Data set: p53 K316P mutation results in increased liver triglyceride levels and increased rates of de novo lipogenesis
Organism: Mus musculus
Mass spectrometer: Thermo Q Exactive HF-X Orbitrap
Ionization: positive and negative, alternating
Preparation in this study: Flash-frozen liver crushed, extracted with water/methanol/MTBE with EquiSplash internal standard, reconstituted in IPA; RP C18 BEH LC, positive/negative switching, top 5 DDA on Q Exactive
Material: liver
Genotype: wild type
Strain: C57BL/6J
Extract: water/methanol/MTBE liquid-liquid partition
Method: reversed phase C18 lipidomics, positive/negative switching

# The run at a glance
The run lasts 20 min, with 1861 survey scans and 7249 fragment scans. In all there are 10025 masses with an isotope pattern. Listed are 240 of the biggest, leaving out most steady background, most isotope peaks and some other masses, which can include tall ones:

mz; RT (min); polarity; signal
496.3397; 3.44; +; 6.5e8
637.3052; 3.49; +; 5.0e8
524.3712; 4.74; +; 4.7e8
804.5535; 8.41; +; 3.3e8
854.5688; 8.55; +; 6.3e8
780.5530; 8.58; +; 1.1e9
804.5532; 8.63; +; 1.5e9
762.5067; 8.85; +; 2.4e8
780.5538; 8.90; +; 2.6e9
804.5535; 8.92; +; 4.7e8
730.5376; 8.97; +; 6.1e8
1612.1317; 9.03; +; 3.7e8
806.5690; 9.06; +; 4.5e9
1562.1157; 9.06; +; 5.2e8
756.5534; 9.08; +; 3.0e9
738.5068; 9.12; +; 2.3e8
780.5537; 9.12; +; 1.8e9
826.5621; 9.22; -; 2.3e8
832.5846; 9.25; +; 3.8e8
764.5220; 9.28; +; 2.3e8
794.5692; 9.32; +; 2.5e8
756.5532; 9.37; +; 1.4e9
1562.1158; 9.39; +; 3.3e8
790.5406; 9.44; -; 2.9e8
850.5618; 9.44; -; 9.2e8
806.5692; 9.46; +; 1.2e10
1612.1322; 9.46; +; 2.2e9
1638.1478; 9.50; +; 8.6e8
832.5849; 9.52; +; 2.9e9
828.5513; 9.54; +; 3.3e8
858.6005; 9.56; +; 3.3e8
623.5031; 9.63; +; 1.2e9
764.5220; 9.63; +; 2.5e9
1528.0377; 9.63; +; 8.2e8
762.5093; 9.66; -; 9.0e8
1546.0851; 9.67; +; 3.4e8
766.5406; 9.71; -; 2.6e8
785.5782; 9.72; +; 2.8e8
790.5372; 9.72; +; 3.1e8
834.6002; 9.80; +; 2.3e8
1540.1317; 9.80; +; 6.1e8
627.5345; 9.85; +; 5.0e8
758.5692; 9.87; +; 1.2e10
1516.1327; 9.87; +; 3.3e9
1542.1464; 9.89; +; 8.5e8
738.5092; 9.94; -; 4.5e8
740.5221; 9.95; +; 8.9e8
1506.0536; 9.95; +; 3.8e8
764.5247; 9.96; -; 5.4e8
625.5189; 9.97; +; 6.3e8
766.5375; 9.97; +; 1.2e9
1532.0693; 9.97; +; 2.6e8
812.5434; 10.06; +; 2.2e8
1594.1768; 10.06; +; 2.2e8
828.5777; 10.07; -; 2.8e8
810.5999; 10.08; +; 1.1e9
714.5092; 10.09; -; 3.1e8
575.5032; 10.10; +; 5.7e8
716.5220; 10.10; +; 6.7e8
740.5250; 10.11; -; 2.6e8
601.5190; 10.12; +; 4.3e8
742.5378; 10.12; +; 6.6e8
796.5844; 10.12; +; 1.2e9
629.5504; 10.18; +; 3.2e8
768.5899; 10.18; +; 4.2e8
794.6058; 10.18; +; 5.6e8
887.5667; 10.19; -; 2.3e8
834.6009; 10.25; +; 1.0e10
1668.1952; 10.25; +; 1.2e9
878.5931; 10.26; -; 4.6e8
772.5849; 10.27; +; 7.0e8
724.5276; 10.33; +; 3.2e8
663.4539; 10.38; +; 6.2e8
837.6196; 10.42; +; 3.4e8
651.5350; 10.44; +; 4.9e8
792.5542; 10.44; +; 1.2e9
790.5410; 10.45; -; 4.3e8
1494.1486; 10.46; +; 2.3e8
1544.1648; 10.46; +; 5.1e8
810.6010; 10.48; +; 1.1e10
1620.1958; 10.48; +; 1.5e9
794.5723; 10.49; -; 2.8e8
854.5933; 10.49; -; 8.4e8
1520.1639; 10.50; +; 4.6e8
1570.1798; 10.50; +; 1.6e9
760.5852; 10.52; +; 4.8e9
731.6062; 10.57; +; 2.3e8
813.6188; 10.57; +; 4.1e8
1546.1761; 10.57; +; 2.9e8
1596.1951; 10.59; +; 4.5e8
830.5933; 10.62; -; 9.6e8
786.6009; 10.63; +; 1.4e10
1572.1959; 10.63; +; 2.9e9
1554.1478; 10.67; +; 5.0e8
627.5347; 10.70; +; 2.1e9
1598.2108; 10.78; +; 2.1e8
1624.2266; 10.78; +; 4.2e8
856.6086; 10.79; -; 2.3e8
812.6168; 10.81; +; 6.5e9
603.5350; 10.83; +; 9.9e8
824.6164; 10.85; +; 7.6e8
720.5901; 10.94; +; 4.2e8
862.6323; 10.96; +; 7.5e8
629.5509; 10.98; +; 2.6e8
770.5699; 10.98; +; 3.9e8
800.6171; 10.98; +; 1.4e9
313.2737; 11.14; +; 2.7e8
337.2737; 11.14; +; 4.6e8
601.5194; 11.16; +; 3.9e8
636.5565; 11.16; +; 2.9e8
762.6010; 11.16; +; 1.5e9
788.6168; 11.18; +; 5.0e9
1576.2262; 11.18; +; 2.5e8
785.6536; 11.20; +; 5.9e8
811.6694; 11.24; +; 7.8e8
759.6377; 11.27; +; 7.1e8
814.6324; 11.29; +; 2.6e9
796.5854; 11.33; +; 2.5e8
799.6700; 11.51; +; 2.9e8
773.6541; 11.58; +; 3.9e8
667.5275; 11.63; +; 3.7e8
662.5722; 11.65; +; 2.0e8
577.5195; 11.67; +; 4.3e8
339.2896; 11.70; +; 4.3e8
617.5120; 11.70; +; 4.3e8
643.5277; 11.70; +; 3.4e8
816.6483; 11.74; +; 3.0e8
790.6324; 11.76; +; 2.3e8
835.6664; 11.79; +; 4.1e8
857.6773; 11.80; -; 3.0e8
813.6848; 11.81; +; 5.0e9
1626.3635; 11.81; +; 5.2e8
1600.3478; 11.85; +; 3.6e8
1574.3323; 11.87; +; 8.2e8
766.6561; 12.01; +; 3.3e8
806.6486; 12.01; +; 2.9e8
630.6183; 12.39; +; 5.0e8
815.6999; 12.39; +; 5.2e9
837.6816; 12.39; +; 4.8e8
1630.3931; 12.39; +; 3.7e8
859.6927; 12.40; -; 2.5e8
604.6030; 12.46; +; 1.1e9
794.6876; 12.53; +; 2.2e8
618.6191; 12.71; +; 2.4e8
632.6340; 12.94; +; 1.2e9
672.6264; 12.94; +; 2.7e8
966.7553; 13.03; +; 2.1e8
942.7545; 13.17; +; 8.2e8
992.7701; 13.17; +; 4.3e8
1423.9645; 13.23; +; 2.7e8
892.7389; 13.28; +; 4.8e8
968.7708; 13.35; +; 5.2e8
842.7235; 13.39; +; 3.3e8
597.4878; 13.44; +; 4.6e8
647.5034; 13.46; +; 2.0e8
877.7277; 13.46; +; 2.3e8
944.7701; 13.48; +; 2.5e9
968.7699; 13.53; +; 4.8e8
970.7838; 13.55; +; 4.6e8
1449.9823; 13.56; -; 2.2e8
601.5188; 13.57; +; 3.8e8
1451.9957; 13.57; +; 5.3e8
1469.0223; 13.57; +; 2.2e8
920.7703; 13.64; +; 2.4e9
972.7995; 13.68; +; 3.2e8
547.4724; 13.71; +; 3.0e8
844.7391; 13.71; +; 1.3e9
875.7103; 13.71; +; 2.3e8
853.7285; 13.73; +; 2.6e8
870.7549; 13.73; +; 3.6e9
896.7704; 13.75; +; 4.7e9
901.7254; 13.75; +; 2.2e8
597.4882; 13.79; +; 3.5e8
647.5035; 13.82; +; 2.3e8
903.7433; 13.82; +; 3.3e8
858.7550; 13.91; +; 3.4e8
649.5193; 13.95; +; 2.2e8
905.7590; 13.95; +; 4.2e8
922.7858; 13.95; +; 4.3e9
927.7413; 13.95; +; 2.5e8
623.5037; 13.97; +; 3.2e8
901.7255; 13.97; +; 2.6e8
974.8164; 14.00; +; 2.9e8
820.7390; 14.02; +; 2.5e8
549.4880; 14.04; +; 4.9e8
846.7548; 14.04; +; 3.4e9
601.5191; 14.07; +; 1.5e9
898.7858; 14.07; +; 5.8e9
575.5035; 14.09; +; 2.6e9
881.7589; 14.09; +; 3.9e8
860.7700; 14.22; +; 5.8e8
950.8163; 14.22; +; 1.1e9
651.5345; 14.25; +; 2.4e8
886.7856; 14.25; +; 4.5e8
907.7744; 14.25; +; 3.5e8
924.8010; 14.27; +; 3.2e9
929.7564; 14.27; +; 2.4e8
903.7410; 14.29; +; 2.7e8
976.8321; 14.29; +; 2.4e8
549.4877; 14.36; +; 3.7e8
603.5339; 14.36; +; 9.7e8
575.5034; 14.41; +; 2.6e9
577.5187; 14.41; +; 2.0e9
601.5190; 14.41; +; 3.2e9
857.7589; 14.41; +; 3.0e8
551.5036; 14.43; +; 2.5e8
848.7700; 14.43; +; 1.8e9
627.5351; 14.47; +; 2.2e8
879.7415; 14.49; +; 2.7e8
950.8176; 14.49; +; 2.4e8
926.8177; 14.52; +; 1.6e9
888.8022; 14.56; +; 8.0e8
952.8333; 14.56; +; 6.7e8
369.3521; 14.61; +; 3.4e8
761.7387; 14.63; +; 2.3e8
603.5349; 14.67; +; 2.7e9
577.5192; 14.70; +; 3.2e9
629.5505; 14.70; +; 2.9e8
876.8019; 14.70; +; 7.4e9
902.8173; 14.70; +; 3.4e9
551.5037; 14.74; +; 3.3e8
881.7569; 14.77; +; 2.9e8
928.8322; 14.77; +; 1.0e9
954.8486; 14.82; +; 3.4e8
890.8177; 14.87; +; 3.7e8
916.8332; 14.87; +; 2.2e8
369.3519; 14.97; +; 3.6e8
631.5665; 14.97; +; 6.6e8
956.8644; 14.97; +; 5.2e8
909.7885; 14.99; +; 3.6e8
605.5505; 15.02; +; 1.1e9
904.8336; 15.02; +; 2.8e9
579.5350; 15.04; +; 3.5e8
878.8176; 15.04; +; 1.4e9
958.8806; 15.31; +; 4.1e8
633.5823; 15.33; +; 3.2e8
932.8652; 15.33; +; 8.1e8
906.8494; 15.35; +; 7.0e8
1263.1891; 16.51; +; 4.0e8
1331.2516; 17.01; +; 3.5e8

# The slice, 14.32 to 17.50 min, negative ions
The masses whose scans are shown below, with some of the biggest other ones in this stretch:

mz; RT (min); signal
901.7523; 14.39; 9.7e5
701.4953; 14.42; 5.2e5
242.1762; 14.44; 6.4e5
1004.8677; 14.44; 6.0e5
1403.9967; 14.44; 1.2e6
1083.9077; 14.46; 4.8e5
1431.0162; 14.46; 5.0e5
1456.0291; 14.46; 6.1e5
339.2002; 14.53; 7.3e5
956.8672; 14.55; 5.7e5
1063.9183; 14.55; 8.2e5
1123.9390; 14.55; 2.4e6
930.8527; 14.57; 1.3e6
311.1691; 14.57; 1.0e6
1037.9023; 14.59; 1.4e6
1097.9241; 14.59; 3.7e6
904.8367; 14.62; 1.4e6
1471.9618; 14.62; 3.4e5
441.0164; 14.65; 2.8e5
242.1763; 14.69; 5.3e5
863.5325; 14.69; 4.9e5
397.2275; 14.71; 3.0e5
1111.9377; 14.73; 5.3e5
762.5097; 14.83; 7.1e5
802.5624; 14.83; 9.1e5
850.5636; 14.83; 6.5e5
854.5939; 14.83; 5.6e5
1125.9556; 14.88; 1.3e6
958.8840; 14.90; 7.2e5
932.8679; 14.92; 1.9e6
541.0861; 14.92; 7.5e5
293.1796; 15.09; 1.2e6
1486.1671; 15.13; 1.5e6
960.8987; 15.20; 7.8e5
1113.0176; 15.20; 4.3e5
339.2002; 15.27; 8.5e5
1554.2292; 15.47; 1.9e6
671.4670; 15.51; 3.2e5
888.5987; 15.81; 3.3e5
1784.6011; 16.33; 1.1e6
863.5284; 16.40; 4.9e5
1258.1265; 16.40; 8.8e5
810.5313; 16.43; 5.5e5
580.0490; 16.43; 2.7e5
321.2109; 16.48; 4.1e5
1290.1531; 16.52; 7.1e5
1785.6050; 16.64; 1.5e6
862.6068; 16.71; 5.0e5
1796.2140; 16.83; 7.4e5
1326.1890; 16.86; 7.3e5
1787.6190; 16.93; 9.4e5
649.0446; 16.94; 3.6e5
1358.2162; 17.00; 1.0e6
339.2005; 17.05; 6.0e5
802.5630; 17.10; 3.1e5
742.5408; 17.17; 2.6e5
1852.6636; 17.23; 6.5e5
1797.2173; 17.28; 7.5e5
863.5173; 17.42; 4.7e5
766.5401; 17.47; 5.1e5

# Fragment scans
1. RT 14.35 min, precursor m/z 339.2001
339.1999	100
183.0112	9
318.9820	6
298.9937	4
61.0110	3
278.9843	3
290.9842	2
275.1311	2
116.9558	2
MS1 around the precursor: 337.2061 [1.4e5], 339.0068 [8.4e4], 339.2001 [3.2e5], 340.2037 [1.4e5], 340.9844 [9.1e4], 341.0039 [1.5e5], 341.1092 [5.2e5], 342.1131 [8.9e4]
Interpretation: Ion C19H31O3S-, likely [M-H]- of C19H32O3S; structure open.

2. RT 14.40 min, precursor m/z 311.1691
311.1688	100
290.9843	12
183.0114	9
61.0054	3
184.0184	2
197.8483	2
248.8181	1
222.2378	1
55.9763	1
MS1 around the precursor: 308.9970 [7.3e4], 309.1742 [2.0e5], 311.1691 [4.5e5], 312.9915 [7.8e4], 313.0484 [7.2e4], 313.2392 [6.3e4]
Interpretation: Ion C17H27O3S-, likely [M-H]- of C17H28O3S; structure open.

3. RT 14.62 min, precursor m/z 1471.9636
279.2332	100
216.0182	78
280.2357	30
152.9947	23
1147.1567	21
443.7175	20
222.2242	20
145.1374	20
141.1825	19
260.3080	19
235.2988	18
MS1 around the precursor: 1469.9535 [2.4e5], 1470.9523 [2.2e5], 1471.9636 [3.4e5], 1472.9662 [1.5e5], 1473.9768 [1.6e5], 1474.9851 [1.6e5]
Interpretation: Ion formula probably C83H141O17P2-.

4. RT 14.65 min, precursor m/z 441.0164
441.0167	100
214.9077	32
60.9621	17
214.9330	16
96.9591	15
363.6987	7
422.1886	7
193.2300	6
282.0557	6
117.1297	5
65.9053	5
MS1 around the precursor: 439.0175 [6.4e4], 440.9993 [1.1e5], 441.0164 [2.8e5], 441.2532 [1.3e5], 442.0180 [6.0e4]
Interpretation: Likely inorganic or metal-containing ion.

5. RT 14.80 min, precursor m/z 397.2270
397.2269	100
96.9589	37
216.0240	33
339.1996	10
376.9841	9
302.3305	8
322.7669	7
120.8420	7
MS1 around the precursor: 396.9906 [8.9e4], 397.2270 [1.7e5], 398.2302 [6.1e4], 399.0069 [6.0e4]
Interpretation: Ion formula probably C18H37O7S-. This ion alone may not settle the call.

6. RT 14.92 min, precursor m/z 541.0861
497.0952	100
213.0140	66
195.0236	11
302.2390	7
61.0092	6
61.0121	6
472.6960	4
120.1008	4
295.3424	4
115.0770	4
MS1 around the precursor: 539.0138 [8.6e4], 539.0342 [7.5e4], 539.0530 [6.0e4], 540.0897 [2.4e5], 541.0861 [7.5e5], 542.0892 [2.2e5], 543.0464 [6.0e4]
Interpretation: Candidate ion formulas, none certain: C30H16F3N2O3S- 0.25. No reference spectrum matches.

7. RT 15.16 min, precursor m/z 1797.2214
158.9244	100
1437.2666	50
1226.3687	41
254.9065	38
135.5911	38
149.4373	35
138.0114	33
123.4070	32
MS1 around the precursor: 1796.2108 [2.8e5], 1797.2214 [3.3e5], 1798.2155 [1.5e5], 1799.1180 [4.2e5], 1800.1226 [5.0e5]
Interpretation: Ion formula probably C94H177N2O25P2-. The selected precursor is its M+1 isotope peak.

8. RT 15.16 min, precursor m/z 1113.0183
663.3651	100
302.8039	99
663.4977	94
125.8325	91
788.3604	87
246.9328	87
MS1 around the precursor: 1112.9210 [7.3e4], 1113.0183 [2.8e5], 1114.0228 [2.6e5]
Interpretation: Ion formula probably C71H134NO7-. A better scan would help confirm this. Some main peaks are unassigned, so the spectrum may be mixed.

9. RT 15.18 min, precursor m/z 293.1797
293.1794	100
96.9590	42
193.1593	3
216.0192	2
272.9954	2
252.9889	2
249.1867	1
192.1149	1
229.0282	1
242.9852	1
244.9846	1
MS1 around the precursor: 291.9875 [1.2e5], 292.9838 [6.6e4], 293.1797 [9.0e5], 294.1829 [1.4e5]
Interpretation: Ion C14H29O4S-, likely [M-H]- of C14H30O4S; structure open.

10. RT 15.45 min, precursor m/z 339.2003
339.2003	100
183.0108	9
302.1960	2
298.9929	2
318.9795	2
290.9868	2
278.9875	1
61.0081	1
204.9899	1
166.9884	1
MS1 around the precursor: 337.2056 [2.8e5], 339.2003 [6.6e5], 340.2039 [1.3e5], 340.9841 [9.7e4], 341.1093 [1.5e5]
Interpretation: Ion C19H31O3S-, likely [M-H]- of C19H32O3S; structure open.

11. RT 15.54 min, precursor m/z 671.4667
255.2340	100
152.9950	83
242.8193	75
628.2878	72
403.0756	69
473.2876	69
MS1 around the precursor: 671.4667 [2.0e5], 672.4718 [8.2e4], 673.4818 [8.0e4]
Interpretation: Ion formula probably C37H68O8P-. Some main peaks are unassigned, so the spectrum may be mixed.

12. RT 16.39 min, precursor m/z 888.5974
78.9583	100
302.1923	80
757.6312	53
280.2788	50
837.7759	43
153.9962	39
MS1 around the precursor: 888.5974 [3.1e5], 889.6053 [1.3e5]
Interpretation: Ion formula probably C47H87NO12P-.

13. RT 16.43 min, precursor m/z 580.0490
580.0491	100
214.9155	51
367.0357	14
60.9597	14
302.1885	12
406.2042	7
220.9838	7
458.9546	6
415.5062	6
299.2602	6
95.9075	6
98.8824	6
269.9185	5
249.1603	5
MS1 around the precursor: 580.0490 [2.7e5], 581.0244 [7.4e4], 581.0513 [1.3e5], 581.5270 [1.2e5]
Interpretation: Likely inorganic or metal-containing ion.

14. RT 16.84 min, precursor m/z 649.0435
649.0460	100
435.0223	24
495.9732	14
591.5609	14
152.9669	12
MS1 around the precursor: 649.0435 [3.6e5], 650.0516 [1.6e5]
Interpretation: Likely inorganic or metal-containing ion.

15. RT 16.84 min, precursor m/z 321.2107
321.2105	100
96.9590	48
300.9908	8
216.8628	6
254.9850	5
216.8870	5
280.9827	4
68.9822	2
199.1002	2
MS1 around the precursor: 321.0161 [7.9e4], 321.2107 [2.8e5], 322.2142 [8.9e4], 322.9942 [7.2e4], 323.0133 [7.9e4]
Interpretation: Ion C16H33O4S-, likely [M-H]- of C16H34O4S; structure open.

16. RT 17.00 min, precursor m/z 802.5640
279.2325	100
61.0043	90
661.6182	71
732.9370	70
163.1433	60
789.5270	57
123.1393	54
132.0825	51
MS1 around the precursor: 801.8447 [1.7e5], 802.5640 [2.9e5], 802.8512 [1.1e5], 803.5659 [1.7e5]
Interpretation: Ion formula probably C43H81NO10P-. A better scan would help confirm this. Some main peaks are unassigned, so the spectrum may be mixed.

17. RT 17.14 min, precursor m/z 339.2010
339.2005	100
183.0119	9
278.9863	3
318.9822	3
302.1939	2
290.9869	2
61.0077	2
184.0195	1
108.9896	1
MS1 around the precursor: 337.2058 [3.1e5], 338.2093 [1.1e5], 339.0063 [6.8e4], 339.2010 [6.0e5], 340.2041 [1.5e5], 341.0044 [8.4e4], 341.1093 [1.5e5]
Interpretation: Ion C19H31O3S-, likely [M-H]- of C19H32O3S; structure open.

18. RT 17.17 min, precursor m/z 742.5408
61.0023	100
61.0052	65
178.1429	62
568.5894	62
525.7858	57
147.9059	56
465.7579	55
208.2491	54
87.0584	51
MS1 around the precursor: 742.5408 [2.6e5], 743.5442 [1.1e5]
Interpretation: Ion formula probably C41H77NO8P-. This ion alone may not settle the call. Some main peaks are unassigned, so the spectrum may be mixed.

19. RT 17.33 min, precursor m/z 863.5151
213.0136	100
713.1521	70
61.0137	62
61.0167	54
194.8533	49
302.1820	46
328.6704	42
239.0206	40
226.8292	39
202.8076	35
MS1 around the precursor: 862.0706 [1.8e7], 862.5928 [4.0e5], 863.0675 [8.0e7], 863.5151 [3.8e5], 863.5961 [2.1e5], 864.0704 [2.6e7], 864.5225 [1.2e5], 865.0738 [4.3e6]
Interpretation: Ion formula probably C47H75O14-. A better scan would help confirm this. Some main peaks are unassigned, so the spectrum may be mixed. The spectrum may be mixed.

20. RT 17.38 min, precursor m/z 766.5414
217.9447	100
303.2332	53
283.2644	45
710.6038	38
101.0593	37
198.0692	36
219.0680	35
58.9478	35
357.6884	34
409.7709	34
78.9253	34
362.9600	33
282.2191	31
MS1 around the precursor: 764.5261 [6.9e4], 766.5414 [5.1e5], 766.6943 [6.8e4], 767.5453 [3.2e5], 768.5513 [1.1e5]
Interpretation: Ion formula probably C43H77NO8P-. A better scan would help confirm this. Some main peaks are unassigned, so the spectrum may be mixed.

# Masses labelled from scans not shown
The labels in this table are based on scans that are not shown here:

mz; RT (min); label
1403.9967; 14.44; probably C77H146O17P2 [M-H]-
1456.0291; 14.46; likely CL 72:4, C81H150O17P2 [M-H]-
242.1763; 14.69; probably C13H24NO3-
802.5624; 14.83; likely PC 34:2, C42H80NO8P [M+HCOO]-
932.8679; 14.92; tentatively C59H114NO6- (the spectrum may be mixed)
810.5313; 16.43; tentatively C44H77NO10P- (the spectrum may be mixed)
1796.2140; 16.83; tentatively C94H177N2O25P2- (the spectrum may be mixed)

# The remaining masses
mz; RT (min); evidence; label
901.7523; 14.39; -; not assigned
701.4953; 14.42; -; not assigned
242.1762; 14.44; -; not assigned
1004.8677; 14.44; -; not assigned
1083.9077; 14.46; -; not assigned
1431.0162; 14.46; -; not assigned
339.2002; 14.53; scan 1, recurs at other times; probably C19H32O3S [M-H]- (perhaps background, or a peak's tail)
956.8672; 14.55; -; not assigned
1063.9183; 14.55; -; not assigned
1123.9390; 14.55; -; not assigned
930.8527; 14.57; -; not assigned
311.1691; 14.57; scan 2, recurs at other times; probably C17H28O3S [M-H]- (perhaps background, or a peak's tail)
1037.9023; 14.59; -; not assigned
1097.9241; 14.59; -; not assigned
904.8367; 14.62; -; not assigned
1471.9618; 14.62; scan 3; tentatively C83H141O17P2-
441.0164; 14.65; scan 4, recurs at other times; probably an inorganic or metal-containing ion (perhaps background, or a peak's tail)
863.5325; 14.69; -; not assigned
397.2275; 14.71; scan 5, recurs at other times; tentatively C18H37O7S- (perhaps background, or a peak's tail)
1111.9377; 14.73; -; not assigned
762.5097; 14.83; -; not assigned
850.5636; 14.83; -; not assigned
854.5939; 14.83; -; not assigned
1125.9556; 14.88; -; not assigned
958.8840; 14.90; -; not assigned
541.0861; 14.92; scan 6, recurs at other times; not assigned (perhaps background, or a peak's tail)
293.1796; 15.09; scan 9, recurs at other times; probably C14H30O4S [M-H]- (perhaps background, or a peak's tail)
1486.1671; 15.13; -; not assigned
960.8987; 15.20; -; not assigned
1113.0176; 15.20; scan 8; tentatively C71H134NO7- (the spectrum may be mixed)
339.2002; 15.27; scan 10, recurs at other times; probably C19H32O3S [M-H]- (perhaps background, or a peak's tail)
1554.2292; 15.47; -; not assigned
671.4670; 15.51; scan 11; tentatively C37H68O8P- (the spectrum may be mixed)
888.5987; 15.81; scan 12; tentatively C47H87NO12P-
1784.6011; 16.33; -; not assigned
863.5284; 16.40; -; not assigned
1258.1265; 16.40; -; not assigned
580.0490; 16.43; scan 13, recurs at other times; probably an inorganic or metal-containing ion (perhaps background, or a peak's tail)
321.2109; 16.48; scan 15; probably C16H34O4S [M-H]-
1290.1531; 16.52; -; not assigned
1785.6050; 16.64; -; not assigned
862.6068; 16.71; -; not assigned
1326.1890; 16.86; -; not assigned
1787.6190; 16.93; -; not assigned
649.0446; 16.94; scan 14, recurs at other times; probably an inorganic or metal-containing ion (perhaps background, or a peak's tail)
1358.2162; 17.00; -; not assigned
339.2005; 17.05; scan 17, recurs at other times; probably C19H32O3S [M-H]- (perhaps background, or a peak's tail)
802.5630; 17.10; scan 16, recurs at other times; tentatively C43H81NO10P- (the spectrum may be mixed) (perhaps background, or a peak's tail)
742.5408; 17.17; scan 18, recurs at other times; tentatively C41H77NO8P- (the spectrum may be mixed) (perhaps background, or a peak's tail)
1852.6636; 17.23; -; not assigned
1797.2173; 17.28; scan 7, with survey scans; probably an isotope peak of 1796.2140
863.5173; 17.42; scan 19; tentatively C47H75O14- (the spectrum may be mixed)
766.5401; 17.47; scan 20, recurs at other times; tentatively C43H77NO8P- (the spectrum may be mixed) (perhaps background, or a peak's tail)